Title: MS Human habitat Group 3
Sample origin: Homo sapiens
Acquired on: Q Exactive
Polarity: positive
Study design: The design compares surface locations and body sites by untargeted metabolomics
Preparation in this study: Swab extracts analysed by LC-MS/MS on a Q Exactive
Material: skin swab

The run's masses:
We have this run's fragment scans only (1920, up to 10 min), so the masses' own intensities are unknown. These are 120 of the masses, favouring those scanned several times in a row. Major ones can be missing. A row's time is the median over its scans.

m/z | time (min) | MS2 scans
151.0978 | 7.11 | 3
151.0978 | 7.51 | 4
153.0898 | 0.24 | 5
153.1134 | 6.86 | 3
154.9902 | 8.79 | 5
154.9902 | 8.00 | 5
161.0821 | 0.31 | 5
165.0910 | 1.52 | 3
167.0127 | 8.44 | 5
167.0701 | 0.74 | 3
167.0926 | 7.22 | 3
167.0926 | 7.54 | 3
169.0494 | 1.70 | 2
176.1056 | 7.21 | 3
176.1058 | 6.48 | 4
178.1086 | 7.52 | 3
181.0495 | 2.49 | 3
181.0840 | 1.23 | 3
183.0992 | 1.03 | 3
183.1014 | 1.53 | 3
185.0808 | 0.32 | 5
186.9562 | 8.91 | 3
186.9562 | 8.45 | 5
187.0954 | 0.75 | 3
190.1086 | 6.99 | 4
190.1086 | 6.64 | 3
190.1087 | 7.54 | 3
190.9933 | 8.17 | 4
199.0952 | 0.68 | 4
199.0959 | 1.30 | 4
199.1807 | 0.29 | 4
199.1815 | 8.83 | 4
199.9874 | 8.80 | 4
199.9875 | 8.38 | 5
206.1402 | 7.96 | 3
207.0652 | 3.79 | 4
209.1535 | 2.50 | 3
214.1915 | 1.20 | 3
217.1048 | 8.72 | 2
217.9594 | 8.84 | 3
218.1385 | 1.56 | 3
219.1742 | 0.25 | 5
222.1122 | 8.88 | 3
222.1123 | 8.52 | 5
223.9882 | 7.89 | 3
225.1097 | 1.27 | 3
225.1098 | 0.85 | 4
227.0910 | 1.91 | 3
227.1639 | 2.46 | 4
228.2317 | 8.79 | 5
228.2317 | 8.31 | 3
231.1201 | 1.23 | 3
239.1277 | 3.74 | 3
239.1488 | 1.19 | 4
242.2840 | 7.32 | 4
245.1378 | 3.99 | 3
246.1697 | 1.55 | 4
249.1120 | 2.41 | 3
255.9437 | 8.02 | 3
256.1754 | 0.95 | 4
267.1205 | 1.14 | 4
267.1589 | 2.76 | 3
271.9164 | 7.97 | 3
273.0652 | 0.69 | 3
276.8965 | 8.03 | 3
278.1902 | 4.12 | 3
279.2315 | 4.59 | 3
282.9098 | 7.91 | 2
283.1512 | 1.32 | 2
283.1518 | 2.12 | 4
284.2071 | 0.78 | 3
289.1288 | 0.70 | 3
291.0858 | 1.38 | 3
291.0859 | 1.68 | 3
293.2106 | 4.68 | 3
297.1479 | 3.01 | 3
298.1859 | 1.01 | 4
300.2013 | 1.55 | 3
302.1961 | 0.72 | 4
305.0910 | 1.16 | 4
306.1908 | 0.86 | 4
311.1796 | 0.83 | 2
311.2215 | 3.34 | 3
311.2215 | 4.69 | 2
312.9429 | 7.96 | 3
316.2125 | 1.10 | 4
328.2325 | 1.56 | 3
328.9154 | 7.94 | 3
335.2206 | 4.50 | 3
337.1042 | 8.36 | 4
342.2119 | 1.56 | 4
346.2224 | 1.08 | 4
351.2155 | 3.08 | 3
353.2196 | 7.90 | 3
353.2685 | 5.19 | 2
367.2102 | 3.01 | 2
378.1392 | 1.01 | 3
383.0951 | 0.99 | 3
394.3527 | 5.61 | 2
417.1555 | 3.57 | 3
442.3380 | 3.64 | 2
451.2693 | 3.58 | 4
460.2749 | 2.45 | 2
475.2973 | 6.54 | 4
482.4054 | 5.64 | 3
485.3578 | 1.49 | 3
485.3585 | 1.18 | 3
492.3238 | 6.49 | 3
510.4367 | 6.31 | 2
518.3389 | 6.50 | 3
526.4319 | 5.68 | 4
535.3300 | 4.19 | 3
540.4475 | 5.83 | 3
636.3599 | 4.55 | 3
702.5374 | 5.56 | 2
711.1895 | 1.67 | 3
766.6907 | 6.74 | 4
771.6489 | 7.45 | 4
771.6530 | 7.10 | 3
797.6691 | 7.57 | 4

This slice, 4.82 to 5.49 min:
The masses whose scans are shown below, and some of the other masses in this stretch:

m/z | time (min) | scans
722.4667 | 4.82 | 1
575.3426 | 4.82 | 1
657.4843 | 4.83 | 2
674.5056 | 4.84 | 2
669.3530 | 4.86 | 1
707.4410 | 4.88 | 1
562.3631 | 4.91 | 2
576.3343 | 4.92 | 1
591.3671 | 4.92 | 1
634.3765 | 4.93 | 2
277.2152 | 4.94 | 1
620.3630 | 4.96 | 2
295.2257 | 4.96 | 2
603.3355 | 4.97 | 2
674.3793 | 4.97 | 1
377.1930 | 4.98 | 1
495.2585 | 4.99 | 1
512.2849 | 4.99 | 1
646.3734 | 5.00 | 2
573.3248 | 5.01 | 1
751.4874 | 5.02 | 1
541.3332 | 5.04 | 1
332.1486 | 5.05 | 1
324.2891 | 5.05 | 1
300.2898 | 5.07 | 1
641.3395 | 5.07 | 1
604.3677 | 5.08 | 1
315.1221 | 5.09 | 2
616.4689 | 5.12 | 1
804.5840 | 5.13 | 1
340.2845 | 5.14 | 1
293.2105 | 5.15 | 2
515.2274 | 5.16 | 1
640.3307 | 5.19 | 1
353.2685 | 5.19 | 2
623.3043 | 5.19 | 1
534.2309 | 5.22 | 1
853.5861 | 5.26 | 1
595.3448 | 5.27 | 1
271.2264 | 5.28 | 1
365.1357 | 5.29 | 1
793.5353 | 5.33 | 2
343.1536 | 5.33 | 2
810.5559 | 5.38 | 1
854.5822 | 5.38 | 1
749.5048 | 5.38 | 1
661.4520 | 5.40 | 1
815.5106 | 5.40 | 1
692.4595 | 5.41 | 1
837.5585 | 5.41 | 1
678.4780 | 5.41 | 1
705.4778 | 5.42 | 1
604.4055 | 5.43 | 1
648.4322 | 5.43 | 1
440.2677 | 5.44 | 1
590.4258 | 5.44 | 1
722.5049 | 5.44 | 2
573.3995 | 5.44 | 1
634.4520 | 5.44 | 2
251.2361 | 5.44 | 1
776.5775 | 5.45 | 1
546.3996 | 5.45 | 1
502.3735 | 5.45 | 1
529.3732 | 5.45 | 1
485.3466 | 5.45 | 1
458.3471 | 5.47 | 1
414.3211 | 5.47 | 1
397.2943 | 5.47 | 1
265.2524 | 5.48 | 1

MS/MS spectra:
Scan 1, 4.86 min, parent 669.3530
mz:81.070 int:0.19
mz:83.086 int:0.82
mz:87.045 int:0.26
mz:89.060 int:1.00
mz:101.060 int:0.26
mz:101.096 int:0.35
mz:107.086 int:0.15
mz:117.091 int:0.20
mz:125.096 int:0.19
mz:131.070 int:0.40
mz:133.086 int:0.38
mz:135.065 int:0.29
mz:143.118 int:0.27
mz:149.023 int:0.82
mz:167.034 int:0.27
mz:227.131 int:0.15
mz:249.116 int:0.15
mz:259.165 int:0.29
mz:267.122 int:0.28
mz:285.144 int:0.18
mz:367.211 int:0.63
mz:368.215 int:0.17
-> Small ions: 131.070 C6H11O3+, 125.096 C8H13O+, 117.091 C6H13O2+, 107.086 C8H11+, 101.096 C6H13O+, 101.060 C5H9O2+, 89.060 C4H9O2+, 87.045 C4H7O2+, 83.086 C6H11+, 81.070 C6H9+. Commonly read as 89.060 (polyethylene glycol unit), though other structures fit.

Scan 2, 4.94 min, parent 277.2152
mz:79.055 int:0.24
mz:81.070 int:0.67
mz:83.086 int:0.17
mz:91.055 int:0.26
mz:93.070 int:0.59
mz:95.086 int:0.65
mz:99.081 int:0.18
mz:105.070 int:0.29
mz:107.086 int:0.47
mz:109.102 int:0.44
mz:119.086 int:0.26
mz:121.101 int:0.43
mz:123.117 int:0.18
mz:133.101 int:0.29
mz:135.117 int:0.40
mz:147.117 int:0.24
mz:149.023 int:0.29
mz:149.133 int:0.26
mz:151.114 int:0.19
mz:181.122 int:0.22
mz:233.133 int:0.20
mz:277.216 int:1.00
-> The ion is C18H29O2+. Estimated probability 1.00.
Annotated peaks: 79.055 C6H7+ | 81.070 C6H9+ | 83.086 C6H11+ | 91.055 C7H7+ | 93.070 C7H9+ | 95.086 C7H11+ | 99.081 C6H11O+ | 105.070 C8H9+ | 107.086 C8H11+ | 109.102 C8H13+ | 119.086 C9H11+ | 121.101 C9H13+ | 123.117 C9H15+ | 135.117 C10H15+ | 147.117 C11H15+ | 149.133 C11H17+ | 181.122 C11H17O2+ | 277.216 C18H29O2+ (precursor)

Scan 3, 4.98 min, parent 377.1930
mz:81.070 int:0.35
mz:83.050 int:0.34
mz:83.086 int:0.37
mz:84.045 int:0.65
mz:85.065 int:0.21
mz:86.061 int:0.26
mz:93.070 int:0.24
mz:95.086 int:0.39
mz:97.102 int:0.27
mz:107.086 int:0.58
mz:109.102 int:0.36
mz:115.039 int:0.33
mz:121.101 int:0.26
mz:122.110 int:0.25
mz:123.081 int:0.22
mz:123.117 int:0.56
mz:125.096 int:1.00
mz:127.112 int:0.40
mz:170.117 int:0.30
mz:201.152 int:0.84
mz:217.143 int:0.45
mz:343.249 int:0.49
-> The ion is C19H30NaO6+. This ion alone may not settle the call. Estimated probability 0.90.
Annotated peaks: 81.070 C6H9+ | 83.050 C5H7O+ | 83.086 C6H11+ | 85.065 C5H9O+ | 93.070 C7H9+ | 95.086 C7H11+ | 97.102 C7H13+ | 107.086 C8H11+ | 109.102 C8H13+ | 115.039 C5H7O3+ | 121.101 C9H13+ | 123.081 C8H11O+ | 123.117 C9H15+ | 125.096 C8H13O+ | 127.112 C8H15O+ | 217.143 C11H21O4+

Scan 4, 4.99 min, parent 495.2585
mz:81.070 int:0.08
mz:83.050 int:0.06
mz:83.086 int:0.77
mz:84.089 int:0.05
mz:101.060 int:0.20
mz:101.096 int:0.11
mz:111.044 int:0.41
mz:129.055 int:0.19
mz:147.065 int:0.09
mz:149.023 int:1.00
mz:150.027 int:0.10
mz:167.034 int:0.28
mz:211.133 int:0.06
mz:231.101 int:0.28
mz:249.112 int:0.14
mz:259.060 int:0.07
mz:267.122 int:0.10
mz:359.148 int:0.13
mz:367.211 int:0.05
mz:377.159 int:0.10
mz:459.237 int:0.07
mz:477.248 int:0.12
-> The ion is C26H39O9+. Estimated probability 0.96.
Annotated peaks: 81.070 C6H9+ | 83.050 C5H7O+ | 83.086 C6H11+ | 101.060 C5H9O2+ | 101.096 C6H13O+ | 111.044 C6H7O2+ | 129.055 C6H9O3+ | 147.065 C6H11O4+ | 149.023 C8H5O3+ | 167.034 C8H7O4+ | 211.133 C12H19O3+ | 231.101 C14H15O3+ | 249.112 C14H17O4+ | 259.060 C14H11O5+ | 267.122 C14H19O5+ | 367.211 C20H31O6+ | 377.159 C20H25O7+ | 459.237 C26H35O7+ | 477.248 C26H37O8+

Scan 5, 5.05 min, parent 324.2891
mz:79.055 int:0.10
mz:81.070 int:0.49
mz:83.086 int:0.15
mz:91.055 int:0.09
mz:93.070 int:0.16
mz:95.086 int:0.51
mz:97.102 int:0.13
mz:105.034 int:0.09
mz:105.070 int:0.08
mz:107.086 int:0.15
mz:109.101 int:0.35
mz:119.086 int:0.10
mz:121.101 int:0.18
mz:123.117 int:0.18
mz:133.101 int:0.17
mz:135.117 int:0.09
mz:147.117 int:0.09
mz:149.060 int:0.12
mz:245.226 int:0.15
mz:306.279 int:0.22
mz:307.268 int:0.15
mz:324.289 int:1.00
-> The ion is C20H38NO2+. Estimated probability 1.00.
Annotated peaks: 79.055 C6H7+ | 81.070 C6H9+ | 83.086 C6H11+ | 91.055 C7H7+ | 93.070 C7H9+ | 95.086 C7H11+ | 97.102 C7H13+ | 105.034 C7H5O+ | 105.070 C8H9+ | 107.086 C8H11+ | 109.101 C8H13+ | 119.086 C9H11+ | 121.101 C9H13+ | 123.117 C9H15+ | 135.117 C10H15+ | 147.117 C11H15+ | 245.226 C18H29+ | 306.279 C20H36NO+ | 324.289 C20H38NO2+ (precursor)

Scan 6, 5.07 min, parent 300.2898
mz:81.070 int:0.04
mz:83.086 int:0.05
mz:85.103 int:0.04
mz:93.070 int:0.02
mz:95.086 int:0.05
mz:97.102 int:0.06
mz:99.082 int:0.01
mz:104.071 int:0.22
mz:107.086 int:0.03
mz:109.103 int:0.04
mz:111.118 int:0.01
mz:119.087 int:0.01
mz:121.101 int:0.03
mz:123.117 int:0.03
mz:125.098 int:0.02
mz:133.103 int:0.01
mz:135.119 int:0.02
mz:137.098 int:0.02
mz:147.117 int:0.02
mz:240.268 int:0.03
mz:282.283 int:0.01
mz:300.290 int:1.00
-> The ion is C18H38NO2+. Estimated probability 1.00.
Annotated peaks: 81.070 C6H9+ | 83.086 C6H11+ | 93.070 C7H9+ | 95.086 C7H11+ | 97.102 C7H13+ | 104.071 C4H10NO2+ | 107.086 C8H11+ | 121.101 C9H13+ | 123.117 C9H15+ | 147.117 C11H15+ | 240.268 C16H34N+ | 300.290 C18H38NO2+ (precursor)

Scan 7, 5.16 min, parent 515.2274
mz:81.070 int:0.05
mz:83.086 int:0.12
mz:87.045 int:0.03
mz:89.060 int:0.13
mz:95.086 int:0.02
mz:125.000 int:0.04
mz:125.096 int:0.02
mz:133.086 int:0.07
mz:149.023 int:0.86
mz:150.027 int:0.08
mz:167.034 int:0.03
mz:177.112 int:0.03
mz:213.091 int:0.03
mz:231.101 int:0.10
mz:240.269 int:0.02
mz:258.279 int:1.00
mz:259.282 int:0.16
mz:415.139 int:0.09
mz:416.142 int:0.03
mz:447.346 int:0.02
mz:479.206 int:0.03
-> Tentative composition C28H35O9+. Much of the strong signal is not assigned to this ion.

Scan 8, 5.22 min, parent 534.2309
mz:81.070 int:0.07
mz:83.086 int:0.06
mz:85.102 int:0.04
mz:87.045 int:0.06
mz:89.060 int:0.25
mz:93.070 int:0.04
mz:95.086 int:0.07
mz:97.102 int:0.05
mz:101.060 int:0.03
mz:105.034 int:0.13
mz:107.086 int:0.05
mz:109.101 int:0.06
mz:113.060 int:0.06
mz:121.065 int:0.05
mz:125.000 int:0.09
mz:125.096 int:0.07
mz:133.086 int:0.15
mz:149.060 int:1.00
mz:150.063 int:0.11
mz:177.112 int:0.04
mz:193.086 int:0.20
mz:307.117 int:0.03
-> Tentative composition C27H36NO10+. Estimated probability 0.52.
Annotated peaks: 81.070 C6H9+ | 83.086 C6H11+ | 85.102 C6H13+ | 87.045 C4H7O2+ | 89.060 C4H9O2+ | 95.086 C7H11+ | 97.102 C7H13+ | 105.034 C7H5O+ | 107.086 C8H11+ | 109.101 C8H13+ | 113.060 C6H9O2+ | 121.065 C8H9O+ | 125.096 C8H13O+ | 149.060 C9H9O2+ | 193.086 C11H13O3+
Structure candidates for C27H32O10 [M+NH4]+, most likely first: O=C(CCCC(=O)OCCOCCOC(=O)c1ccccc1)OCCOCCOC(=O)c1ccccc1 (in silico), p=0.14 | something else, p=0.86

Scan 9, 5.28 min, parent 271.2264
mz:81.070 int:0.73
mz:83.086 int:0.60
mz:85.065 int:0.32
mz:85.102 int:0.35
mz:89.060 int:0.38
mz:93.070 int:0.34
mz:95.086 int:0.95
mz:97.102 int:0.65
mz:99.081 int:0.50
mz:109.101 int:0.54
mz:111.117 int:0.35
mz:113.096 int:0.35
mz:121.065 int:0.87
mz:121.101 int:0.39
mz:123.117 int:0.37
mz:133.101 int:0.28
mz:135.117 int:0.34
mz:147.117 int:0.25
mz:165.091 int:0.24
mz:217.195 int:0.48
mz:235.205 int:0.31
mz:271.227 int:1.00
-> Ion C16H31O3+, likely [M+H]+ of C16H30O3; structure open. Estimated probability 0.91.
Annotated peaks: 81.070 C6H9+ | 83.086 C6H11+ | 85.065 C5H9O+ | 85.102 C6H13+ | 93.070 C7H9+ | 95.086 C7H11+ | 97.102 C7H13+ | 99.081 C6H11O+ | 109.101 C8H13+ | 111.117 C8H15+ | 113.096 C7H13O+ | 121.065 C8H9O+ | 121.101 C9H13+ | 123.117 C9H15+ | 135.117 C10H15+ | 147.117 C11H15+ | 217.195 C16H25+ | 235.205 C16H27O+ | 271.227 C16H31O3+ (precursor)

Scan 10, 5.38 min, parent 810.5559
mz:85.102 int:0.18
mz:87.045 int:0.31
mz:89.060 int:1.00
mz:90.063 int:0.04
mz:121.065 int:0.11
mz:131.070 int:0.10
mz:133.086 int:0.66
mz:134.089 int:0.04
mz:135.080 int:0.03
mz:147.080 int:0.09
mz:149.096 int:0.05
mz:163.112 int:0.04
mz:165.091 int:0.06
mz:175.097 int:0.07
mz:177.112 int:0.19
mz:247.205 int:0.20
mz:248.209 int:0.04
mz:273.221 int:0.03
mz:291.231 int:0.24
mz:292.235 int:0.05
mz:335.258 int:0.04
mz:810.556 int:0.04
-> Tentatively CCCCCCCCCc1ccc(OCCOCCOCCOCCOCCOCCOCCOCCOCCOCCOCCOCCOCCO)cc1 or a related isomer (C41H76O14, [M+NH4]+). Estimated probability 0.52. Class: Phenol ethers.
Annotated peaks: 85.102 C6H13+ | 87.045 C4H7O2+ | 89.060 C4H9O2+ | 121.065 C8H9O+ | 131.070 C6H11O3+ | 147.080 C10H11O+ | 149.096 C10H13O+ | 165.091 C10H13O2+ | 175.097 C8H15O4+ | 177.112 C8H17O4+ | 247.205 C17H27O+ | 291.231 C19H31O2+ | 335.258 C21H35O3+ | 810.556 C41H80NO14+ (precursor)
Structure candidates for C41H76O14 [M+NH4]+, most likely first: CCCCCCCCCc1ccc(OCCOCCOCCOCCOCCOCCOCCOCCOCCOCCOCCOCCOCCO)cc1, p=0.23 | CCCCCCC(C)(C)c1ccc(OCCOCCOCCOCCOCCOCCOCCOCCOCCOCCOCCOCCOCCO)cc1, p=0.05 | CCC(C)CCC(CC)c1ccc(OCCOCCOCCOCCOCCOCCOCCOCCOCCOCCOCCOCCOCCO)cc1, p=0.05 | CCCCCC(C)(CC)c1ccc(OCCOCCOCCOCCOCCOCCOCCOCCOCCOCCOCCOCCOCCO)cc1, p=0.03 | something else, p=0.64

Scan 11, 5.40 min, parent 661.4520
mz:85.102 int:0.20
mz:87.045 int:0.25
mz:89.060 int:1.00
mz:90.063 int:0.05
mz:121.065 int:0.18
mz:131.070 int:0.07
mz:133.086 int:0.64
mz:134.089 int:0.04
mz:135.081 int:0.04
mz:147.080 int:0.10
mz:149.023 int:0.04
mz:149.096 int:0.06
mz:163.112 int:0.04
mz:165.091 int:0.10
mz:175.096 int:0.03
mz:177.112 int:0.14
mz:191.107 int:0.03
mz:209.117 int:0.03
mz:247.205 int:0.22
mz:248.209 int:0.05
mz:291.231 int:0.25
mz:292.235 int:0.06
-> Tentatively CCCCCCCCCc1ccc(OCCOCCOCCOCCOCCOCCOCCOCCOCCOCCO)cc1 or a related isomer (C35H64O11, [M+H]+). Estimated probability 0.52. Class: Phenol ethers.
Annotated peaks: 85.102 C6H13+ | 87.045 C4H7O2+ | 89.060 C4H9O2+ | 121.065 C8H9O+ | 131.070 C6H11O3+ | 147.080 C10H11O+ | 149.096 C10H13O+ | 163.112 C11H15O+ | 165.091 C10H13O2+ | 177.112 C8H17O4+ | 247.205 C17H27O+ | 291.231 C19H31O2+
Structure candidates for C35H64O11 [M+H]+, most likely first: CCCCCCCCCc1ccc(OCCOCCOCCOCCOCCOCCOCCOCCOCCOCCO)cc1, p=0.28 | CC(C)C(C)CC(C)(C)c1ccc(OCCOCCOCCOCCOCCOCCOCCOCCOCCOCCO)cc1, p=0.07 | CCCCCCC(C)(C)c1ccc(OCCOCCOCCOCCOCCOCCOCCOCCOCCOCCO)cc1, p=0.03 | CCC(C)CCC(CC)c1ccc(OCCOCCOCCOCCOCCOCCOCCOCCOCCOCCO)cc1, p=0.03 | CC(C)CCCCCCc1ccc(OCCOCCOCCOCCOCCOCCOCCOCCOCCOCCO)cc1, p=0.03 | something else, p=0.56

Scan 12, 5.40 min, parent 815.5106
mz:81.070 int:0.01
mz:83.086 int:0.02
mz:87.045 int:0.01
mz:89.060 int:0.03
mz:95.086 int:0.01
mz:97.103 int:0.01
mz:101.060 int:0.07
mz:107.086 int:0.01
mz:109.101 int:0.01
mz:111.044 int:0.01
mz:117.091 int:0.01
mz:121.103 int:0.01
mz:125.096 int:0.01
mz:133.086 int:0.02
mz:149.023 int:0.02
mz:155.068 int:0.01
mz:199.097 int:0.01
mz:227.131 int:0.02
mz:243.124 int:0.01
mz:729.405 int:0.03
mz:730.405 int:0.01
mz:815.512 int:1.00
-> Elutes with scan 10, and the two masses fit one molecule, C41H76O14, as [M+NH4]+ there and [M+Na]+ here. Tentatively CCCCCCCCCc1ccc(OCCOCCOCCOCCOCCOCCOCCOCCOCCOCCOCCOCCOCCO)cc1 or a related isomer (C41H76O14, [M+Na]+). This ion alone may not settle the call. Estimated probability 0.51.
Annotated peaks: 81.070 C6H9+ | 83.086 C6H11+ | 87.045 C4H7O2+ | 89.060 C4H9O2+ | 95.086 C7H11+ | 101.060 C5H9O2+ | 107.086 C8H11+ | 109.101 C8H13+ | 111.044 C6H7O2+ | 117.091 C6H13O2+ | 125.096 C8H13O+ | 149.023 C8H5O3+ | 155.068 C6H12NaO3+ | 199.097 C10H15O4+ | 243.124 C12H19O5+ | 729.405 C35H62NaO14+ | 815.512 C41H76NaO14+ (precursor)

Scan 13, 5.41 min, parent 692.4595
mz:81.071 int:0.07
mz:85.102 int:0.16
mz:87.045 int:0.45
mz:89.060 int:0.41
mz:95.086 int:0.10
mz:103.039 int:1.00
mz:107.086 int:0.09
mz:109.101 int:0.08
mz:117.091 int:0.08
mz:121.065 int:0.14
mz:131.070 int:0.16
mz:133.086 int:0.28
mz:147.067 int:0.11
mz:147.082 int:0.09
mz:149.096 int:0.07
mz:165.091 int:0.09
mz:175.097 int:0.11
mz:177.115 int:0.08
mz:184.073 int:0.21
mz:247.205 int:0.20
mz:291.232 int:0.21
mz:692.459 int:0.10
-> Tentatively CCCCCCCCCc1ccc(OCCOCCOCCOCCOCCOCCOCCOCCOCCOCC(=O)O)cc1 or a related isomer (C35H62O12, [M+NH4]+). Estimated probability 0.52.
Annotated peaks: 81.071 C6H9+ | 85.102 C6H13+ | 87.045 C4H7O2+ | 89.060 C4H9O2+ | 95.086 C7H11+ | 103.039 C4H7O3+ | 107.086 C8H11+ | 109.101 C8H13+ | 117.091 C6H13O2+ | 121.065 C8H9O+ | 131.070 C6H11O3+ | 149.096 C10H13O+ | 165.091 C10H13O2+ | 175.097 C8H15O4+ | 247.205 C17H27O+ | 291.232 C19H31O2+ | 692.459 C35H66NO12+ (precursor)
Structure candidates for C35H62O12 [M+NH4]+, most likely first: CCCCCCCCCc1ccc(OCCOCCOCCOCCOCCOCCOCCOCCOCCOCC(=O)O)cc1, p=0.27 | CCC(C)CCC(CC)c1ccc(OCCOCCOCCOCCOCCOCCOCCOCCOCCOCC(=O)O)cc1, p=0.03 | something else, p=0.70

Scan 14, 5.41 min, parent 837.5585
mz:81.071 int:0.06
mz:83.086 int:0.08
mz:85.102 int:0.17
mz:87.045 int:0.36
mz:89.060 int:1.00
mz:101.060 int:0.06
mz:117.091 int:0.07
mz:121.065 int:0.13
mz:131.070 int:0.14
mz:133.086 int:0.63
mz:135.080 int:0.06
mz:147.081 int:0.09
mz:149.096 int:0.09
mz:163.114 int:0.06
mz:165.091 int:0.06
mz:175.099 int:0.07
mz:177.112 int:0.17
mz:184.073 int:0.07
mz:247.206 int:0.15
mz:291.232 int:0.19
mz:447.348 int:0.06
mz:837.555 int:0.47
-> Tentatively CCCCCCCCCc1ccc(OCCOCCOCCOCCOCCOCCOCCOCCOCCOCCOCCOCCOCCOCCO)cc1 or a related isomer (C43H80O15, [M+H]+). Estimated probability 0.51. Class: Phenol ethers.
Annotated peaks: 83.086 C6H11+ | 85.102 C6H13+ | 87.045 C4H7O2+ | 89.060 C4H9O2+ | 101.060 C5H9O2+ | 117.091 C6H13O2+ | 121.065 C8H9O+ | 131.070 C6H11O3+ | 135.080 C9H11O+ | 147.081 C10H11O+ | 149.096 C10H13O+ | 165.091 C10H13O2+ | 177.112 C8H17O4+ | 247.206 C17H27O+ | 291.232 C19H31O2+ | 447.348 C28H47O4+ | 837.555 C43H81O15+ (precursor)
Structure candidates for C43H80O15 [M+H]+, most likely first: CCCCCCCCCc1ccc(OCCOCCOCCOCCOCCOCCOCCOCCOCCOCCOCCOCCOCCOCCO)cc1, p=0.42 | CCC(C)CCC(CC)c1ccc(OCCOCCOCCOCCOCCOCCOCCOCCOCCOCCOCCOCCOCCOCCO)cc1, p=0.03 | something else, p=0.55

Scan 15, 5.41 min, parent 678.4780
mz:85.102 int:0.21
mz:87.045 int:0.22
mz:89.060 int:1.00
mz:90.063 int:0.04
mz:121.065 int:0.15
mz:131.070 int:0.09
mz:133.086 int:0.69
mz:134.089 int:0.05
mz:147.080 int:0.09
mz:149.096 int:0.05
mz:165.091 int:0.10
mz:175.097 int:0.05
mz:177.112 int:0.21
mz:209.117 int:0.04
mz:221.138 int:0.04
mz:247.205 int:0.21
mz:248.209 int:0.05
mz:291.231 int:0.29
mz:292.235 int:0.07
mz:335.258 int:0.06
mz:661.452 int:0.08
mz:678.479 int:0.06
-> Comes out with scan 11, and together they fit one molecule, C35H64O11, as [M+H]+ there and [M+NH4]+ here. Tentatively CCCCCCCCCc1ccc(OCCOCCOCCOCCOCCOCCOCCOCCOCCOCCO)cc1 or a related isomer (C35H64O11, [M+NH4]+). Estimated probability 0.52.
Annotated peaks: 85.102 C6H13+ | 87.045 C4H7O2+ | 89.060 C4H9O2+ | 121.065 C8H9O+ | 131.070 C6H11O3+ | 147.080 C10H11O+ | 149.096 C10H13O+ | 165.091 C10H13O2+ | 175.097 C8H15O4+ | 177.112 C8H17O4+ | 209.117 C12H17O3+ | 247.205 C17H27O+ | 291.231 C19H31O2+ | 335.258 C21H35O3+ | 661.452 C35H65O11+ | 678.479 C35H68NO11+ (precursor)
Structure candidates for C35H64O11 [M+NH4]+, most likely first: CCCCCCCCCc1ccc(OCCOCCOCCOCCOCCOCCOCCOCCOCCOCCO)cc1, p=0.18 | CCCCCCC(C)(C)c1ccc(OCCOCCOCCOCCOCCOCCOCCOCCOCCOCCO)cc1, p=0.14 | CC(C)CC(C)CC(C)c1ccc(OCCOCCOCCOCCOCCOCCOCCOCCOCCOCCO)cc1, p=0.06 | something else, p=0.62

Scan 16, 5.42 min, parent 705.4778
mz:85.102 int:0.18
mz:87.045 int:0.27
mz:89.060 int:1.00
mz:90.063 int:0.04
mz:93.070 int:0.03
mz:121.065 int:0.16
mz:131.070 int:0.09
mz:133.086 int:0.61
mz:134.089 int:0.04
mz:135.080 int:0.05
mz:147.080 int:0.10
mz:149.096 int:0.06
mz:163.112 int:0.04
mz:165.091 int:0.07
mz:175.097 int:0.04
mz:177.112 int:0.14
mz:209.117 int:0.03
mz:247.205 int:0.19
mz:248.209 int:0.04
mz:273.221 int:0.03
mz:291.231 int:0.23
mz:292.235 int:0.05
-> Tentatively CCCCCCCCCc1ccc(OCCOCCOCCOCCOCCOCCOCCOCCOCCOCCOCCO)cc1 or a related isomer (C37H68O12, [M+H]+). Estimated probability 0.52. Class: Phenol ethers.
Annotated peaks: 85.102 C6H13+ | 87.045 C4H7O2+ | 89.060 C4H9O2+ | 121.065 C8H9O+ | 131.070 C6H11O3+ | 135.080 C9H11O+ | 147.080 C10H11O+ | 149.096 C10H13O+ | 163.112 C11H15O+ | 165.091 C10H13O2+ | 175.097 C8H15O4+ | 177.112 C8H17O4+ | 247.205 C17H27O+ | 291.231 C19H31O2+
Structure candidates for C37H68O12 [M+H]+, most likely first: CCCCCCCCCc1ccc(OCCOCCOCCOCCOCCOCCOCCOCCOCCOCCOCCO)cc1, p=0.38 | CCCCCCC(C)(C)c1ccc(OCCOCCOCCOCCOCCOCCOCCOCCOCCOCCOCCO)cc1, p=0.04 | CCC(C)CCC(CC)c1ccc(OCCOCCOCCOCCOCCOCCOCCOCCOCCOCCOCCO)cc1, p=0.03 | something else, p=0.55

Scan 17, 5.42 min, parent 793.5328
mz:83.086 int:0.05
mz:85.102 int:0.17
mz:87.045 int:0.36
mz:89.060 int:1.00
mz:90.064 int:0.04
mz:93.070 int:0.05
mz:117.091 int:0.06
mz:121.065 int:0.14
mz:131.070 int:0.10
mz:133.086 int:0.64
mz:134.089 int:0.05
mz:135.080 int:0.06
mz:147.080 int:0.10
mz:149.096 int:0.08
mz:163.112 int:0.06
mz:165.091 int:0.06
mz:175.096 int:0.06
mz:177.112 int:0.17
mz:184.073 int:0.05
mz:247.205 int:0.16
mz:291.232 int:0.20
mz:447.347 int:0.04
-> Tentatively CCCCCCCCCc1ccc(OCCOCCOCCOCCOCCOCCOCCOCCOCCOCCOCCOCCOCCO)cc1 or a related isomer (C41H76O14, [M+H]+). Estimated probability 0.52. Class: Phenol ethers.
Annotated peaks: 83.086 C6H11+ | 85.102 C6H13+ | 87.045 C4H7O2+ | 89.060 C4H9O2+ | 93.070 C7H9+ | 117.091 C6H13O2+ | 121.065 C8H9O+ | 131.070 C6H11O3+ | 135.080 C9H11O+ | 147.080 C10H11O+ | 149.096 C10H13O+ | 163.112 C11H15O+ | 165.091 C10H13O2+ | 175.096 C8H15O4+ | 177.112 C8H17O4+ | 247.205 C17H27O+ | 291.232 C19H31O2+
Structure candidates for C41H76O14 [M+H]+, most likely first: CCCCCCCCCc1ccc(OCCOCCOCCOCCOCCOCCOCCOCCOCCOCCOCCOCCOCCO)cc1, p=0.31 | CCC(C)CCC(CC)c1ccc(OCCOCCOCCOCCOCCOCCOCCOCCOCCOCCOCCOCCOCCO)cc1, p=0.05 | CCCCCCC(C)(C)c1ccc(OCCOCCOCCOCCOCCOCCOCCOCCOCCOCCOCCOCCOCCO)cc1, p=0.03 | something else, p=0.61

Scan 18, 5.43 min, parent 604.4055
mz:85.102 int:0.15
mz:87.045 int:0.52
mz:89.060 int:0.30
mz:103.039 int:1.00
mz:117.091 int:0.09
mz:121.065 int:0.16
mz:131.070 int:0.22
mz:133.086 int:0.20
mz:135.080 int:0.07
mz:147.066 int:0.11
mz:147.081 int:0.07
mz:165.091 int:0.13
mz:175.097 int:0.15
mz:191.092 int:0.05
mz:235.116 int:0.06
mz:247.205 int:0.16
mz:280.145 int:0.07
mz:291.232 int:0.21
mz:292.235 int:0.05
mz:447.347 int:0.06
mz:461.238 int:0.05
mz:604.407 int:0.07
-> Tentatively CCCCCCCCCc1ccc(OCCOCCOCCOCCOCCOCCOCCOCC(=O)O)cc1 or a related isomer (C31H54O10, [M+NH4]+). Estimated probability 0.52. Class: Phenol ethers.
Annotated peaks: 85.102 C6H13+ | 87.045 C4H7O2+ | 89.060 C4H9O2+ | 103.039 C4H7O3+ | 117.091 C6H13O2+ | 121.065 C8H9O+ | 131.070 C6H11O3+ | 135.080 C9H11O+ | 147.066 C6H11O4+ | 147.081 C10H11O+ | 165.091 C10H13O2+ | 175.097 C8H15O4+ | 191.092 C8H15O5+ | 247.205 C17H27O+ | 291.232 C19H31O2+ | 447.347 C28H47O4+ | 461.238 C22H37O10+ | 604.407 C31H58NO10+ (precursor)
Structure candidates for C31H54O10 [M+NH4]+, most likely first: CCCCCCCCCc1ccc(OCCOCCOCCOCCOCCOCCOCCOCC(=O)O)cc1, p=0.39 | CCC(C)CCC(CC)c1ccc(OCCOCCOCCOCCOCCOCCOCCOCC(=O)O)cc1, p=0.05 | CCCCCCC(C)(C)c1ccc(OCCOCCOCCOCCOCCOCCOCCOCC(=O)O)cc1 (in silico), p=0.03 | something else, p=0.53

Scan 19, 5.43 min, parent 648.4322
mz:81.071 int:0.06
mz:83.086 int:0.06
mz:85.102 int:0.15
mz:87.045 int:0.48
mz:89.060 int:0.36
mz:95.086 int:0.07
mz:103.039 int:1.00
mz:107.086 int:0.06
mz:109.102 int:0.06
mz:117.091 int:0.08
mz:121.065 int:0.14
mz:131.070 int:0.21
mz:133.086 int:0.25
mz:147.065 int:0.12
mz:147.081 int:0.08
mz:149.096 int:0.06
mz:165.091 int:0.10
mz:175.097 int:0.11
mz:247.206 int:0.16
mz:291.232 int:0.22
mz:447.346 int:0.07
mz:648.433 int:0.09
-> Ion C33H62NO11+, likely [M+NH4]+ of C33H58O11; structure open. Estimated probability 0.96.
Annotated peaks: 81.071 C6H9+ | 83.086 C6H11+ | 85.102 C6H13+ | 87.045 C4H7O2+ | 89.060 C4H9O2+ | 95.086 C7H11+ | 103.039 C4H7O3+ | 107.086 C8H11+ | 109.102 C8H13+ | 117.091 C6H13O2+ | 121.065 C8H9O+ | 131.070 C6H11O3+ | 147.065 C6H11O4+ | 147.081 C10H11O+ | 149.096 C10H13O+ | 165.091 C10H13O2+ | 175.097 C8H15O4+ | 247.206 C17H27O+ | 291.232 C19H31O2+ | 648.433 C33H62NO11+ (precursor)
Structure candidates for C33H58O11 [M+NH4]+, most likely first: CCCCCCCCCc1ccc(OCCOCCOCCOCCOCCOCCOCCOCCOCC(=O)O)cc1 (in silico), p=0.11 | CCC(C)CCC(CC)c1ccc(OCCOCCOCCOCCOCCOCCOCCOCCOCC(=O)O)cc1, p=0.05 | something else, p=0.84

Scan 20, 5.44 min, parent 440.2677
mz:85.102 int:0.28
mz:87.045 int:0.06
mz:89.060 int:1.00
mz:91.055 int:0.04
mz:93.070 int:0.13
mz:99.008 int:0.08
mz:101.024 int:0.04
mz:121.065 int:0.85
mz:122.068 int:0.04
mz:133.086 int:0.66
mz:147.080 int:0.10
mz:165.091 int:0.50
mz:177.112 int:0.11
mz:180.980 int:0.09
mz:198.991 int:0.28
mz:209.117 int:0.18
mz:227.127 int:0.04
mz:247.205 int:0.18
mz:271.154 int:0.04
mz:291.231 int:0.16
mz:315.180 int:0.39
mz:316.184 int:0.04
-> Ion C20H42NO7S+, likely [M+NH4]+ of C20H38O7S; structure open. This scan alone may not settle the call. Estimated probability 0.90.
Annotated peaks: 85.102 C6H13+ | 87.045 C4H7O2+ | 89.060 C4H9O2+ | 91.055 C7H7+ | 93.070 C7H9+ | 99.008 C4H3O3+ | 121.065 C8H9O+ | 147.080 C10H11O+ | 165.091 C10H13O2+ | 177.112 C8H17O4+ | 180.980 C4H5O6S+ | 198.991 C4H7O7S+ | 209.117 C12H17O3+ | 227.127 C12H19O4+ | 247.205 C17H27O+ | 291.231 C19H31O2+
Structure candidates for C20H38O7S [M+NH4]+, most likely first: Docusate, CCCCC(CC)COC(=O)CC(C(=O)OCC(CC)CCCC)S(=O)(=O)O, p=0.05 | 4-(5,8-diethyldodecan-6-yloxy)-4-oxo-3-sulfobutanoic acid, CCCCC(CC)CC(OC(=O)C(CC(=O)O)S(=O)(=O)O)C(CC)CCCC, p=0.03 | CCCCCC(C)(C)OC(=O)CC(C(=O)OC(C)(C)CCCCC)S(=O)(=O)O, p=0.03 | something else, p=0.89

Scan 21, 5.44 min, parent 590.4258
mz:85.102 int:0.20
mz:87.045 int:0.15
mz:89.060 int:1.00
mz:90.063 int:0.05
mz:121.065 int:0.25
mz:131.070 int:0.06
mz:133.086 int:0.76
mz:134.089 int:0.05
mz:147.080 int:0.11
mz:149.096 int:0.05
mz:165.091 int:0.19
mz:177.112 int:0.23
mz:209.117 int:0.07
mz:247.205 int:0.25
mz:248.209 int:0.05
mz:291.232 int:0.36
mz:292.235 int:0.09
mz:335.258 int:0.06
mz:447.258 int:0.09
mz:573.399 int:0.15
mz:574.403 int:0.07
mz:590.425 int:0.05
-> Tentatively CCCCCCCCCc1ccc(OCCOCCOCCOCCOCCOCCOCCOCCO)cc1 or a related isomer (C31H56O9, [M+NH4]+). Estimated probability 0.52. Class: Phenol ethers.
Annotated peaks: 85.102 C6H13+ | 87.045 C4H7O2+ | 121.065 C8H9O+ | 131.070 C6H11O3+ | 147.080 C10H11O+ | 149.096 C10H13O+ | 165.091 C10H13O2+ | 209.117 C12H17O3+ | 247.205 C17H27O+ | 291.232 C19H31O2+ | 447.258 C22H39O9+ | 573.399 C31H57O9+ | 590.425 C31H60NO9+ (precursor)
Structure candidates for C31H56O9 [M+NH4]+, most likely first: CCCCCCCCCc1ccc(OCCOCCOCCOCCOCCOCCOCCOCCO)cc1, p=0.30 | CCCCCCC(C)(C)c1ccc(OCCOCCOCCOCCOCCOCCOCCOCCO)cc1, p=0.20 | something else, p=0.50

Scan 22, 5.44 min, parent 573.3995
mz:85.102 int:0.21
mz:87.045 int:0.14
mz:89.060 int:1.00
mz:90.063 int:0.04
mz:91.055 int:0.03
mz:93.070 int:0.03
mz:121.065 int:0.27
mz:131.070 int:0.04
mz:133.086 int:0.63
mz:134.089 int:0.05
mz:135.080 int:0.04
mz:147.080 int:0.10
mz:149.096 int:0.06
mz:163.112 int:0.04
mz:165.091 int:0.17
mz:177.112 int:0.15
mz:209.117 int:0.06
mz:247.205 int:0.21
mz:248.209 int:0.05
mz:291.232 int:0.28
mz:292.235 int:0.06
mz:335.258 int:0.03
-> Elutes with scan 21, and the two masses fit one molecule, C31H56O9, as [M+NH4]+ there and [M+H]+ here. Tentatively CCCCCCCCCc1ccc(OCCOCCOCCOCCOCCOCCOCCOCCO)cc1 or a related isomer (C31H56O9, [M+H]+). Estimated probability 0.52. Class: Phenol ethers.
Annotated peaks: 85.102 C6H13+ | 87.045 C4H7O2+ | 121.065 C8H9O+ | 131.070 C6H11O3+ | 147.080 C10H11O+ | 149.096 C10H13O+ | 165.091 C10H13O2+ | 209.117 C12H17O3+ | 247.205 C17H27O+ | 291.232 C19H31O2+
Structure candidates for C31H56O9 [M+H]+, most likely first: CCCCCCCCCc1ccc(OCCOCCOCCOCCOCCOCCOCCOCCO)cc1, p=0.25 | CCCCCCC(C)(C)c1ccc(OCCOCCOCCOCCOCCOCCOCCOCCO)cc1, p=0.06 | CCC(C)CCC(CC)c1ccc(OCCOCCOCCOCCOCCOCCOCCOCCO)cc1, p=0.03 | something else, p=0.66

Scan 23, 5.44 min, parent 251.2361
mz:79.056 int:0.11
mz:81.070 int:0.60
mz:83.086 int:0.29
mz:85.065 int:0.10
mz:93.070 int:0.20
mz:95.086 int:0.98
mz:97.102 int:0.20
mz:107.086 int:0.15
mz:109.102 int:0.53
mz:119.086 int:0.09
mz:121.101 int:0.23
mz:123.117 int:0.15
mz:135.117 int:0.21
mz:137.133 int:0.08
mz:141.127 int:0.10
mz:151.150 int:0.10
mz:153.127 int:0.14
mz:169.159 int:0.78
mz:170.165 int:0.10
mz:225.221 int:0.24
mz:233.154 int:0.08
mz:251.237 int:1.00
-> The ion is C17H31O+. Estimated probability 0.99.
Annotated peaks: 81.070 C6H9+ | 83.086 C6H11+ | 85.065 C5H9O+ | 93.070 C7H9+ | 95.086 C7H11+ | 97.102 C7H13+ | 107.086 C8H11+ | 109.102 C8H13+ | 119.086 C9H11+ | 121.101 C9H13+ | 123.117 C9H15+ | 135.117 C10H15+ | 137.133 C10H17+ | 141.127 C9H17O+ | 153.127 C10H17O+ | 169.159 C11H21O+ | 225.221 C15H29O+ | 251.237 C17H31O+ (precursor)

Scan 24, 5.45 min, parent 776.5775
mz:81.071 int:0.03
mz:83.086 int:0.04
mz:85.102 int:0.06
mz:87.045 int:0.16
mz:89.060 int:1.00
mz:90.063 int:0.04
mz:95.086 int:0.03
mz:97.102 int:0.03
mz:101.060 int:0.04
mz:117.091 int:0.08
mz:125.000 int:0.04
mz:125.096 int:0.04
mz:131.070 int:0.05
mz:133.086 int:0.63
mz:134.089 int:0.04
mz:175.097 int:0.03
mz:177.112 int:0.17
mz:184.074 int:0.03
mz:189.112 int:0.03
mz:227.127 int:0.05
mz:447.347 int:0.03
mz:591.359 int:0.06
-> Small ions: 117.091 C6H13O2+, 89.060 C4H9O2+, 87.045 C4H7O2+, 85.102 C6H13+. Commonly read as 89.060 (polyethylene glycol unit), though other structures fit.

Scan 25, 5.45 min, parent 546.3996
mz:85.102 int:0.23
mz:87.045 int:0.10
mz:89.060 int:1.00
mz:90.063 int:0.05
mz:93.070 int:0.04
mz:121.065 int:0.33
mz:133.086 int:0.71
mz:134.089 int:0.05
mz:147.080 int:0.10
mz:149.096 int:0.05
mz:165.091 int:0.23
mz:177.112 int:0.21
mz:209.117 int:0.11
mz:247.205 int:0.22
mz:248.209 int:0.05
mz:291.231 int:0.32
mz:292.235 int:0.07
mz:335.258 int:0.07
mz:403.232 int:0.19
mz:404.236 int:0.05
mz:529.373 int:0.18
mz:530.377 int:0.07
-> Tentatively CCCCCCCCCc1ccc(OCCOCCOCCOCCOCCOCCOCCO)cc1 or a related isomer (C29H52O8, [M+NH4]+). Estimated probability 0.52. Class: Benzene and substituted derivatives.
Annotated peaks: 85.102 C6H13+ | 87.045 C4H7O2+ | 121.065 C8H9O+ | 147.080 C10H11O+ | 149.096 C10H13O+ | 165.091 C10H13O2+ | 209.117 C12H17O3+ | 247.205 C17H27O+ | 291.231 C19H31O2+ | 403.232 C20H35O8+ | 529.373 C29H53O8+
Structure candidates for C29H52O8 [M+NH4]+, most likely first: CCCCCCCCCc1ccc(OCCOCCOCCOCCOCCOCCOCCO)cc1, p=0.22 | CCCCCCC(C)(C)c1ccc(OCCOCCOCCOCCOCCOCCOCCO)cc1, p=0.18 | something else, p=0.60

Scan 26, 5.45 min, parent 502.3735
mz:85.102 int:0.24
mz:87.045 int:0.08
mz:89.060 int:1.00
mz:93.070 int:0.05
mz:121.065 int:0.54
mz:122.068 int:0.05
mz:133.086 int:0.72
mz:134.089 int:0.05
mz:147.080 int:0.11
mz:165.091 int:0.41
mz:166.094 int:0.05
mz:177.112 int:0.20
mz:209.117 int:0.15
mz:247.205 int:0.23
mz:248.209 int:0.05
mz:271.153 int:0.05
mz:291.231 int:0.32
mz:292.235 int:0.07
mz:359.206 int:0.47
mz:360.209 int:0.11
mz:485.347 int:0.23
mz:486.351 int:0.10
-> Ion C27H52NO7+, likely [M+NH4]+ of C27H48O7; structure open. Estimated probability 0.99. Class: Benzene and substituted derivatives.
Annotated peaks: 85.102 C6H13+ | 87.045 C4H7O2+ | 93.070 C7H9+ | 121.065 C8H9O+ | 147.080 C10H11O+ | 165.091 C10H13O2+ | 209.117 C12H17O3+ | 247.205 C17H27O+ | 271.153 C14H23O5+ | 359.206 C18H31O7+ | 485.347 C27H49O7+
Structure candidates for C27H48O7 [M+NH4]+, most likely first: CCCCCCC(C)(C)c1ccc(OCCOCCOCCOCCOCCOCCO)cc1, p=0.21 | CCCCCCCCCc1ccc(OCCOCCOCCOCCOCCOCCO)cc1, p=0.14 | something else, p=0.65

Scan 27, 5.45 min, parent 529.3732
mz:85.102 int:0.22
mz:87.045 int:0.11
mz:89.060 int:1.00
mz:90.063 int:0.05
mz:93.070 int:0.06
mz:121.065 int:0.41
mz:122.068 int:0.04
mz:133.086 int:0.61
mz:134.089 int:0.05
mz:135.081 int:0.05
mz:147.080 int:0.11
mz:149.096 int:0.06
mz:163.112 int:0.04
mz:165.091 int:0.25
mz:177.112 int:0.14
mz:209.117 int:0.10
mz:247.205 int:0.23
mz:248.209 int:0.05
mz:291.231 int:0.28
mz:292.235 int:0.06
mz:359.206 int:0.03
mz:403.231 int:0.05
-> Elutes with scan 25, and together they fit one molecule, C29H52O8, as [M+NH4]+ there and [M+H]+ here. The ion is then C29H53O8+.
Annotated peaks: 85.102 C6H13+ | 87.045 C4H7O2+ | 93.070 C7H9+ | 121.065 C8H9O+ | 135.081 C9H11O+ | 147.080 C10H11O+ | 149.096 C10H13O+ | 165.091 C10H13O2+ | 209.117 C12H17O3+ | 247.205 C17H27O+ | 291.231 C19H31O2+
Structure candidates for C29H52O8 [M+H]+, most likely first: CCCCCCCCCc1ccc(OCCOCCOCCOCCOCCOCCOCCO)cc1, p=0.22 | CCCCCCC(C)(C)c1ccc(OCCOCCOCCOCCOCCOCCOCCO)cc1, p=0.15 | something else, p=0.63

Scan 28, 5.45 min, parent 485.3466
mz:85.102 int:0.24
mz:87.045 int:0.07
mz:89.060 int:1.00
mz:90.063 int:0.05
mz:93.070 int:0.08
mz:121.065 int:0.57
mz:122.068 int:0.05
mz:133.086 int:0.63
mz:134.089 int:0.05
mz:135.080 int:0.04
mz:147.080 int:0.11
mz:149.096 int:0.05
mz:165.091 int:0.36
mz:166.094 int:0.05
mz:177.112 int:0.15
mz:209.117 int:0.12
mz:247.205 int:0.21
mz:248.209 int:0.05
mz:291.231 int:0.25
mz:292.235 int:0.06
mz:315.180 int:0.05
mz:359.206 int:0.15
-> Appears at about the same time as scan 26, and the two masses fit one molecule, C27H48O7, as [M+NH4]+ there and [M+H]+ here. Tentatively CCCCCCCCCc1ccc(OCCOCCOCCOCCOCCOCCO)cc1 or a related isomer (C27H48O7, [M+H]+). Estimated probability 0.51. Class: Benzene and substituted derivatives.
Annotated peaks: 85.102 C6H13+ | 87.045 C4H7O2+ | 93.070 C7H9+ | 121.065 C8H9O+ | 135.080 C9H11O+ | 147.080 C10H11O+ | 149.096 C10H13O+ | 165.091 C10H13O2+ | 209.117 C12H17O3+ | 247.205 C17H27O+ | 291.231 C19H31O2+ | 315.180 C16H27O6+ | 359.206 C18H31O7+
Structure candidates for C27H48O7 [M+H]+, most likely first: CCCCCCCCCc1ccc(OCCOCCOCCOCCOCCOCCO)cc1, p=0.12 | CCCCCCC(C)(C)c1ccc(OCCOCCOCCOCCOCCOCCO)cc1, p=0.12 | something else, p=0.76

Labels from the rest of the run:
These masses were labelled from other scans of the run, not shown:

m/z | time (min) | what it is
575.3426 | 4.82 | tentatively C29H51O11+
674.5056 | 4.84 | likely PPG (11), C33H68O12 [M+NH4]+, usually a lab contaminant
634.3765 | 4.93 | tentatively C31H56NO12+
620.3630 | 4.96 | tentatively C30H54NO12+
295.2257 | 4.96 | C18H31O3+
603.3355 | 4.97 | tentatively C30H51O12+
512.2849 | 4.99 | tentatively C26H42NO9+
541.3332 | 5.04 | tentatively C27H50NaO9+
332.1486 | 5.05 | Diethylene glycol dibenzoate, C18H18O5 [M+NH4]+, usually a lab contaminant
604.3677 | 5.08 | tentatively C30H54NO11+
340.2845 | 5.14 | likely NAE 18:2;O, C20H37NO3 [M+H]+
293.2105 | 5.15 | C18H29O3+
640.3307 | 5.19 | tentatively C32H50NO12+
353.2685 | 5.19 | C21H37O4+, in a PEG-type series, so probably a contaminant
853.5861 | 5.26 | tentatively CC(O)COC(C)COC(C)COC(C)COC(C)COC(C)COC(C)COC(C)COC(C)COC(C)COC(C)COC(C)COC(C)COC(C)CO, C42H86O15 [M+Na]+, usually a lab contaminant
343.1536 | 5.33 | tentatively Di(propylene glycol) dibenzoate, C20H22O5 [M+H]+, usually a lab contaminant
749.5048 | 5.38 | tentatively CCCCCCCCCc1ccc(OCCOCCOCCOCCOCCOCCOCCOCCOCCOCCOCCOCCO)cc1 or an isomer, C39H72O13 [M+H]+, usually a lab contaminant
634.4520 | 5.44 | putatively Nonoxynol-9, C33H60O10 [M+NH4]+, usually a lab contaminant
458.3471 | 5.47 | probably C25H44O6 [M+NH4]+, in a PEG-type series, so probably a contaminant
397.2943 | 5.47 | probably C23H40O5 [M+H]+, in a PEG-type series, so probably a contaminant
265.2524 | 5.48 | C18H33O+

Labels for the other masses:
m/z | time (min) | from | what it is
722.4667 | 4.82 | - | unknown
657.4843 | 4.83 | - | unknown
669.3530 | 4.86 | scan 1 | unknown
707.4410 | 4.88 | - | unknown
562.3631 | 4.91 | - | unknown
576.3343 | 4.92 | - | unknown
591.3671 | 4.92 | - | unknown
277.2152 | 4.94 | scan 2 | C18H29O2+
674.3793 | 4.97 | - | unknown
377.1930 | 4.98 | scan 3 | probably C19H30NaO6+
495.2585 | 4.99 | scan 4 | C26H39O9+
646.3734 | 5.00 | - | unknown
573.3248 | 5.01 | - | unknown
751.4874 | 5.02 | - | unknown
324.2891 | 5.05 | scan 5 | C20H38NO2+
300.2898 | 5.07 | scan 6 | C18H38NO2+
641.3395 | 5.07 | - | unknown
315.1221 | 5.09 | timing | probably [M+H]+ of the molecule that gives 332.1486 (Diethylene glycol dibenzoate), usually a lab contaminant
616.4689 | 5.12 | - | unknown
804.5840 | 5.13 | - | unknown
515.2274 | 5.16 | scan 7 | tentatively C28H35O9+ (the spectrum may be mixed)
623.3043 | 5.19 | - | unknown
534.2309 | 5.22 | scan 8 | tentatively C27H36NO10+
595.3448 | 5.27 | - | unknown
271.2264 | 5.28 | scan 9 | probably C16H30O3 [M+H]+
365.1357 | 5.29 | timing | probably [M+Na]+ of the molecule that gives 343.1536 (tentatively Di(propylene glycol) dibenzoate), usually a lab contaminant
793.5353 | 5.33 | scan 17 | tentatively CCCCCCCCCc1ccc(OCCOCCOCCOCCOCCOCCOCCOCCOCCOCCOCCOCCOCCO)cc1 or an isomer, C41H76O14 [M+H]+, usually a lab contaminant
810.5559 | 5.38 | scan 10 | tentatively CCCCCCCCCc1ccc(OCCOCCOCCOCCOCCOCCOCCOCCOCCOCCOCCOCCOCCO)cc1 or an isomer, C41H76O14 [M+NH4]+, usually a lab contaminant
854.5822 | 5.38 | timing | probably [M+NH4]+ of the molecule that gives 837.5585 (C43H80O15), usually a lab contaminant
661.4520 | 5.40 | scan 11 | tentatively CCCCCCCCCc1ccc(OCCOCCOCCOCCOCCOCCOCCOCCOCCOCCO)cc1 or an isomer, C35H64O11 [M+H]+, usually a lab contaminant
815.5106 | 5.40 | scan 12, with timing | probably [M+Na]+ of the molecule that gives 810.5559 (C41H76O14), usually a lab contaminant
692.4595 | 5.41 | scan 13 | tentatively CCCCCCCCCc1ccc(OCCOCCOCCOCCOCCOCCOCCOCCOCCOCC(=O)O)cc1 or an isomer, C35H62O12 [M+NH4]+, usually a lab contaminant
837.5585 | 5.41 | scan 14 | tentatively CCCCCCCCCc1ccc(OCCOCCOCCOCCOCCOCCOCCOCCOCCOCCOCCOCCOCCOCCO)cc1 or an isomer, C43H80O15 [M+H]+, usually a lab contaminant
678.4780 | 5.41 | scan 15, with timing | probably [M+NH4]+ of the molecule that gives 661.4520 (C35H64O11), usually a lab contaminant
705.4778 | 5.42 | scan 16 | tentatively CCCCCCCCCc1ccc(OCCOCCOCCOCCOCCOCCOCCOCCOCCOCCOCCO)cc1 or an isomer, C37H68O12 [M+H]+, usually a lab contaminant
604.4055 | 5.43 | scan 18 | tentatively CCCCCCCCCc1ccc(OCCOCCOCCOCCOCCOCCOCCOCC(=O)O)cc1 or an isomer, C31H54O10 [M+NH4]+, usually a lab contaminant
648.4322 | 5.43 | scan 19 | probably C33H58O11 [M+NH4]+
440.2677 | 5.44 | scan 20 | probably C20H38O7S [M+NH4]+
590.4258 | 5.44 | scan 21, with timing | probably [M+NH4]+ of the molecule that gives 573.3995 (tentatively CCCCCCCCCc1ccc(OCCOCCOCCOCCOCCOCCOCCOCCO)cc1 or an isomer), usually a lab contaminant
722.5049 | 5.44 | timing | probably [M+NH4]+ of the molecule that gives 705.4778 (C37H68O12), usually a lab contaminant
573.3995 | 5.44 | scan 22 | tentatively CCCCCCCCCc1ccc(OCCOCCOCCOCCOCCOCCOCCOCCO)cc1 or an isomer, C31H56O9 [M+H]+, usually a lab contaminant
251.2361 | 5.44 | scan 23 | C17H31O+
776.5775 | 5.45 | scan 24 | unknown
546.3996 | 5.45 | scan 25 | tentatively CCCCCCCCCc1ccc(OCCOCCOCCOCCOCCOCCOCCO)cc1 or an isomer, C29H52O8 [M+NH4]+, usually a lab contaminant
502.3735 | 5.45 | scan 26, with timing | probably [M+NH4]+ of the molecule that gives 485.3466 (tentatively CCCCCCCCCc1ccc(OCCOCCOCCOCCOCCOCCO)cc1 or an isomer), usually a lab contaminant
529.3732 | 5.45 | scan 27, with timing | probably [M+H]+ of the molecule that gives 546.3996 (tentatively CCCCCCCCCc1ccc(OCCOCCOCCOCCOCCOCCOCCO)cc1 or an isomer), usually a lab contaminant
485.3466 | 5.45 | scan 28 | tentatively CCCCCCCCCc1ccc(OCCOCCOCCOCCOCCOCCO)cc1 or an isomer, C27H48O7 [M+H]+, usually a lab contaminant
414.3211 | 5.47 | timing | probably [M+NH4]+ of the molecule that gives 397.2943 (C23H40O5), in a PEG-type series, so probably a contaminant

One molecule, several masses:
- At 5.05 min, 2 masses probably come from one molecule, Diethylene glycol dibenzoate (C18H18O5), usually a lab contaminant: 332.1486 [M+NH4]+ and 315.1221 [M+H]+.
- At 5.33 min, 2 masses probably come from one molecule, tentatively Di(propylene glycol) dibenzoate (C20H22O5), usually a lab contaminant: 343.1536 [M+H]+ and 365.1357 [M+Na]+.
- At 5.38 min, 2 masses probably come from one molecule, tentatively CCCCCCCCCc1ccc(OCCOCCOCCOCCOCCOCCOCCOCCOCCOCCOCCOCCOCCO)cc1 or an isomer (C41H76O14), usually a lab contaminant: 810.5559 [M+NH4]+ and 815.5106 [M+Na]+.
- At 5.40 min, 2 masses probably come from one molecule, tentatively CCCCCCCCCc1ccc(OCCOCCOCCOCCOCCOCCOCCOCCOCCOCCO)cc1 or an isomer (C35H64O11), usually a lab contaminant: 661.4520 [M+H]+ and 678.4780 [M+NH4]+.
- At 5.41 min, 2 masses probably come from one molecule, tentatively CCCCCCCCCc1ccc(OCCOCCOCCOCCOCCOCCOCCOCCOCCOCCOCCOCCOCCOCCO)cc1 or an isomer (C43H80O15), usually a lab contaminant: 837.5585 [M+H]+ and 854.5822 [M+NH4]+.
- At 5.42 min, 2 masses probably come from one molecule, tentatively CCCCCCCCCc1ccc(OCCOCCOCCOCCOCCOCCOCCOCCOCCOCCOCCO)cc1 or an isomer (C37H68O12), usually a lab contaminant: 705.4778 [M+H]+ and 722.5049 [M+NH4]+.
- At 5.44 min, 2 masses probably come from one molecule, tentatively CCCCCCCCCc1ccc(OCCOCCOCCOCCOCCOCCOCCOCCO)cc1 or an isomer (C31H56O9), usually a lab contaminant: 573.3995 [M+H]+ and 590.4258 [M+NH4]+.
- At 5.45 min, 2 masses probably come from one molecule, tentatively CCCCCCCCCc1ccc(OCCOCCOCCOCCOCCOCCOCCO)cc1 or an isomer (C29H52O8), usually a lab contaminant: 546.3996 [M+NH4]+ and 529.3732 [M+H]+.
- At 5.45 min, 2 masses probably come from one molecule, tentatively CCCCCCCCCc1ccc(OCCOCCOCCOCCOCCOCCO)cc1 or an isomer (C27H48O7), usually a lab contaminant: 485.3466 [M+H]+ and 502.3735 [M+NH4]+.
- At 5.47 min, 2 masses probably come from one molecule, C23H40O5, in a PEG-type series, so probably a contaminant: 397.2943 [M+H]+ and 414.3211 [M+NH4]+.